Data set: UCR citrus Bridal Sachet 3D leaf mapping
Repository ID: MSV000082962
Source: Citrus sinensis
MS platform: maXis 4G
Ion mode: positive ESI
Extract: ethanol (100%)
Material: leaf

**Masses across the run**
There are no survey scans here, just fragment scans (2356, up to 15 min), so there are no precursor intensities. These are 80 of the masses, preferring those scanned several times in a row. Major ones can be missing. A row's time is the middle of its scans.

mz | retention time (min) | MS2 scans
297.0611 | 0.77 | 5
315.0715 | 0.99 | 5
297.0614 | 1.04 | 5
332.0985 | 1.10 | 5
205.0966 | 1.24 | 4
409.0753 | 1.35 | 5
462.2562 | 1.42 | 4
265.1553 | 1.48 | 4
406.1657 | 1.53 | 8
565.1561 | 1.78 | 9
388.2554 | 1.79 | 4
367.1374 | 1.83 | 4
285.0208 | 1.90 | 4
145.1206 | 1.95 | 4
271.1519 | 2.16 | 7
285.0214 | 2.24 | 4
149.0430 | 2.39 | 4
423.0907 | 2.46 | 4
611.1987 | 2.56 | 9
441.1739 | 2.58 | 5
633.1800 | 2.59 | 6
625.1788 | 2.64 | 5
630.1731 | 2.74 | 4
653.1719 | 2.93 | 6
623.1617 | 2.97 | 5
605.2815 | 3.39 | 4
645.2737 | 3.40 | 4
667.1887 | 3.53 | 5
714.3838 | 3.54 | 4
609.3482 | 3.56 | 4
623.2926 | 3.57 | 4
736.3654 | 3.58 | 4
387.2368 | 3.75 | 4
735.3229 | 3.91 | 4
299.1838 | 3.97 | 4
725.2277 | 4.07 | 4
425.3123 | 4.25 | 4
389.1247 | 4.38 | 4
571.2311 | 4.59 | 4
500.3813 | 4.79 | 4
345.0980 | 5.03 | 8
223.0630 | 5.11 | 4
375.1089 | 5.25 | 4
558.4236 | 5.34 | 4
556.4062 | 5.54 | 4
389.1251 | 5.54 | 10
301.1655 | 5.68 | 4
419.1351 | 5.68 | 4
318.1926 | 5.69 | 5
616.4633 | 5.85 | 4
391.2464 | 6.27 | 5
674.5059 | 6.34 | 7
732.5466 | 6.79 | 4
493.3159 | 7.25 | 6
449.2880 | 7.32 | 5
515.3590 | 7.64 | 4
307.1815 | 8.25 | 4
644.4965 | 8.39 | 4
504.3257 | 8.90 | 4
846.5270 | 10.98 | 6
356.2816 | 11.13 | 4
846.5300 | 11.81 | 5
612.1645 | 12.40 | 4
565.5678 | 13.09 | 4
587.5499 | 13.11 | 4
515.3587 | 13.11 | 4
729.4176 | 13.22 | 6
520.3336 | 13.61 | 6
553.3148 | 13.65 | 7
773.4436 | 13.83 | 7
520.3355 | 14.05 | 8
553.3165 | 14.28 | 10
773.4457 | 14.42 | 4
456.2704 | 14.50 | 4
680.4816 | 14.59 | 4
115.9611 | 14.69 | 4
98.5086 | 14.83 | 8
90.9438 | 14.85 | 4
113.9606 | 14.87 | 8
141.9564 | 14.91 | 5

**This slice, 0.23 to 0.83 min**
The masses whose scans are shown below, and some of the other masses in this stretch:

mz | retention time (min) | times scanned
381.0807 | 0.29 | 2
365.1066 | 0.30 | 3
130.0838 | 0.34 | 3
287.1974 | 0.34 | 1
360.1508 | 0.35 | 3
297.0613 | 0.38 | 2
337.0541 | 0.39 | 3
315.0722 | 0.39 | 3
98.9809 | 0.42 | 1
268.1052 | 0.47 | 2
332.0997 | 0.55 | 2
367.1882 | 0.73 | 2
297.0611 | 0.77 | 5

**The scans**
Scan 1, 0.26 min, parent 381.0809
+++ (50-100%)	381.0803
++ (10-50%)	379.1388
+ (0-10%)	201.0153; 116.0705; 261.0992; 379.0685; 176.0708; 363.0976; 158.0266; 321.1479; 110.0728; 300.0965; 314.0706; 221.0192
Best ion formula, uncertain: C12H22KO11+. This ion alone may not settle the call.

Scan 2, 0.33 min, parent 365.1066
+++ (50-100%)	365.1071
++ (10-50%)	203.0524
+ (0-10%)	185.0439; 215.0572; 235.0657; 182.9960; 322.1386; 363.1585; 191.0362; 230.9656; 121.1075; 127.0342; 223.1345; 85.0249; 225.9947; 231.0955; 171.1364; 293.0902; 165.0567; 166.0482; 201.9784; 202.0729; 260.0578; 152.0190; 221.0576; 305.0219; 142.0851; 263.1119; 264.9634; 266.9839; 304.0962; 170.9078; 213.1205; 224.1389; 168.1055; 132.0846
Ion formula C12H22NaO11+; adduct and structure open. This scan alone may not settle the call. Estimated probability 0.95.
Fragment ions:
m/z 85.0249 C2H6NaO2+
m/z 185.0439 C8H9O5+
m/z 203.0524 C6H12NaO6+ (C6H10O5 lost)
m/z 263.1119 C11H19O7+ (CH3NaO4 lost)
m/z 365.1071 precursor

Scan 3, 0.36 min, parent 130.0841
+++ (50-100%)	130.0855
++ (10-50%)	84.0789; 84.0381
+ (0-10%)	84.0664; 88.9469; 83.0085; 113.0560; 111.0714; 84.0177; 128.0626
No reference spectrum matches. No confident formula. Precursor loses CH2O2 to 84.0789. By mass alone: 84.0789 C5H10N+. Possible markers: 84.0789 (lysine or pipecolate immonium).

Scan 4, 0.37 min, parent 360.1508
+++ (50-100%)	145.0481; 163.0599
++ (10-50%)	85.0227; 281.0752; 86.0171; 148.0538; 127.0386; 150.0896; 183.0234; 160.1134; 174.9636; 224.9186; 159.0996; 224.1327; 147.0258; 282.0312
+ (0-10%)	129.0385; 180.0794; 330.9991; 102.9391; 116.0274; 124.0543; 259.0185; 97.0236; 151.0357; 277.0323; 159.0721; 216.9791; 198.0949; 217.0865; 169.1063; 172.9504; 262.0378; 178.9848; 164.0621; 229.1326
Best ion formula, uncertain: C12H26NO11+. Estimated probability 0.86.
Fragment ions:
m/z 127.0386 C6H7O3+
m/z 145.0481 C6H9O4+
m/z 150.0896 C9H12NO+
m/z 159.0996 C8H15O3+
m/z 163.0599 C6H11O5+ (C6H15NO6 lost)
m/z 198.0949 C6H16NO6+ (C6H10O5 lost)
m/z 262.0378 C5H12NO11+ (C7H14 lost)

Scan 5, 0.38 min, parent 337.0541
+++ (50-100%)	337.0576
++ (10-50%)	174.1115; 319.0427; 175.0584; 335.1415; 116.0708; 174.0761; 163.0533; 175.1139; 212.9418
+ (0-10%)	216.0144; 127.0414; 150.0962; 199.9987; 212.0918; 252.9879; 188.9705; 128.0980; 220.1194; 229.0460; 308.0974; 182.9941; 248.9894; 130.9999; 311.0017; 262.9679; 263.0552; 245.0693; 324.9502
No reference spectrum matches. Formula candidates: C9H14N4O8P+ 0.30. Precursor loses H2O to 319.0427, C2H2O3 to 263.0552. By mass alone: 116.0708 C5H10NO2+.

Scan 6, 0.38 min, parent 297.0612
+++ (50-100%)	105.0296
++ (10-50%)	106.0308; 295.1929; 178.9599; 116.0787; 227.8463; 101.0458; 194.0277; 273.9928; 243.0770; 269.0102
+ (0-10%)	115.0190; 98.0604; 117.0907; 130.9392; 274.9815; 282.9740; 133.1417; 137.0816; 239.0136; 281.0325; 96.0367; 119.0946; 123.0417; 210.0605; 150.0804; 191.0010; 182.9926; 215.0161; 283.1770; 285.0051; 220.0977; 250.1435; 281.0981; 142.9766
Best ion formula, uncertain: C14H9N4O4+. This ion alone may not settle the call.

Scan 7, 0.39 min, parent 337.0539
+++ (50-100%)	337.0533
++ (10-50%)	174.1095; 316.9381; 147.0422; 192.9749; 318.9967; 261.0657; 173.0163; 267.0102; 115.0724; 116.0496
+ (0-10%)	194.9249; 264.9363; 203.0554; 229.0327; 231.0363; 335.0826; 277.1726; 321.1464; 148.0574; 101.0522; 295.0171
Ion formula C13H14NaO9+; adduct and structure open. This ion alone may not settle the call.

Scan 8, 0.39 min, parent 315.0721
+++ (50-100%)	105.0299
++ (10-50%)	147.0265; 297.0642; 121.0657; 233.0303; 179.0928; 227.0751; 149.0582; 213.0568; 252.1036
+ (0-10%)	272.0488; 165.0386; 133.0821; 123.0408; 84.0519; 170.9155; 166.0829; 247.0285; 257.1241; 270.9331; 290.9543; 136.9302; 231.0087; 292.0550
Best ion formula, uncertain: C14H11N4O5+. This scan alone may not settle the call. Estimated probability 0.78.
Fragment ions:
m/z 105.0299 C2H5N2O3+
m/z 165.0386 C6H5N4O2+ (C8H6O3 lost)
m/z 233.0303 C9H5N4O4+ (C5H6O lost)

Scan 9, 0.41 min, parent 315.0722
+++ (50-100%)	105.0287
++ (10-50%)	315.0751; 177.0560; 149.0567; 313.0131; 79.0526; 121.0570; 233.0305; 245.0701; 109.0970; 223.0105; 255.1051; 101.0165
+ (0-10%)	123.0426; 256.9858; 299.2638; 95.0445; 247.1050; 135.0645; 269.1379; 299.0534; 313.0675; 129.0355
Best ion formula, uncertain: C14H11N4O5+. This scan alone may not settle the call. Estimated probability 0.78.
Fragment ions:
m/z 79.0526 C6H7+
m/z 105.0287 C2H5N2O3+
m/z 123.0426 C7H7O2+ (C7H4N4O3 lost)
m/z 233.0305 C9H5N4O4+ (C5H6O lost)

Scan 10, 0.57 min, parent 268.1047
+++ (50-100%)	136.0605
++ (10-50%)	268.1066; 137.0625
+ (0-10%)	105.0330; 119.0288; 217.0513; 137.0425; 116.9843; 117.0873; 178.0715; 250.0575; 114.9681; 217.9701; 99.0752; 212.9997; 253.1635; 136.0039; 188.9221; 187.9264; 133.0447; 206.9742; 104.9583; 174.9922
[M+H]+ of C10H13N5O4; a weak lead is Adenosine, Nc1ncnc2c1ncn2C1OC(CO)C(O)C1O or something close to it. This scan alone may not settle the call. Estimated probability 0.57.
Fragment ions:
m/z 105.0330 C7H5O+ (C3H9N5O3 lost)
m/z 178.0715 C7H8N5O+ (C3H6O3 lost)
Chance of each structure for C10H13N5O4 [M+H]+:
Adenosine, Nc1ncnc2c1ncn2C1OC(CO)C(O)C1O, p=0.38
other, p=0.62

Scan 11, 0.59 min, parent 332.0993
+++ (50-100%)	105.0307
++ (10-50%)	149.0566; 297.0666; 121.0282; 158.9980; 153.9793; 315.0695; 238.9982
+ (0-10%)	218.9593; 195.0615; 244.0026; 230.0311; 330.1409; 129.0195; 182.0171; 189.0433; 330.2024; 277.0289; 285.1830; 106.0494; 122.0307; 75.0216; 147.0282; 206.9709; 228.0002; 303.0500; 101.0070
Ion formula C13H18NO9+; adduct and structure open. This scan alone may not settle the call. Much of the strong signal is not assigned to this ion.

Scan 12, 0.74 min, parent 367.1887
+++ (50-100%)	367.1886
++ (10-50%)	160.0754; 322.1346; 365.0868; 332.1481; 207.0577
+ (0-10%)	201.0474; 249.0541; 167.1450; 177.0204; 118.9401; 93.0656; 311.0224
Ion formula C18H27N2O6+; adduct and structure open. This scan alone may not settle the call.

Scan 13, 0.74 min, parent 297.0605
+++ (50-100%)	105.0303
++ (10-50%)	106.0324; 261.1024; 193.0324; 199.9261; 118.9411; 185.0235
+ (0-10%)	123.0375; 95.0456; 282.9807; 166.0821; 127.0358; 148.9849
Best ion formula, uncertain: C13H13O8+. This scan alone may not settle the call. Much of the strong signal is not assigned to this ion.

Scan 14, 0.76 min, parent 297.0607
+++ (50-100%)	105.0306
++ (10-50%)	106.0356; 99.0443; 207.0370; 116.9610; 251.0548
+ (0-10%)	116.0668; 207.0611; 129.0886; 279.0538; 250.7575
Best ion formula, uncertain: C13H13O8+. This scan alone may not settle the call. Much of the strong signal is not assigned to this ion.

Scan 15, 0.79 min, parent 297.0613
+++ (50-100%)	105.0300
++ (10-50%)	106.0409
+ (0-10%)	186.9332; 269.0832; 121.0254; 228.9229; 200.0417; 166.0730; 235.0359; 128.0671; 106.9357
Best ion formula, uncertain: C13H13O8+. This scan alone may not settle the call. Much of the strong signal is not assigned to this ion.

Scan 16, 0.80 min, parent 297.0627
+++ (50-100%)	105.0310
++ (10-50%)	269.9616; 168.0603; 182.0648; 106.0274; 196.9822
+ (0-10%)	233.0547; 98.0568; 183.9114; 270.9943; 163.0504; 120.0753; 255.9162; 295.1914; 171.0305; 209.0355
Best ion formula, uncertain: C13H13O8+. This scan alone may not settle the call. Much of the strong signal is not assigned to this ion.

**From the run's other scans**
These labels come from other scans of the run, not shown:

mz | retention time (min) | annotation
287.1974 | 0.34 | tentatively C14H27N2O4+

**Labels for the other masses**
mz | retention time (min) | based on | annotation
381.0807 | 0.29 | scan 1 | tentatively C12H22KO11+
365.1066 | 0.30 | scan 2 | probably C12H22NaO11+
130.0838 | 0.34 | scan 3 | unassigned
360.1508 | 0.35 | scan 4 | tentatively C12H26NO11+
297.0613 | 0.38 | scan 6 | tentatively C14H9N4O4+
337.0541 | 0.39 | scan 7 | probably C13H14NaO9+
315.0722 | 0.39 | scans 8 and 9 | tentatively C14H11N4O5+
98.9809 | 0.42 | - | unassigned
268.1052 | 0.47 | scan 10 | tentatively Adenosine or an isomer, C10H13N5O4 [M+H]+
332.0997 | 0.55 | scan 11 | probably C13H18NO9+ (the spectrum may be mixed)
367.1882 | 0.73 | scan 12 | probably C18H27N2O6+
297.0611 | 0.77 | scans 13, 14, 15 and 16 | tentatively C13H13O8+ (the spectrum may be mixed)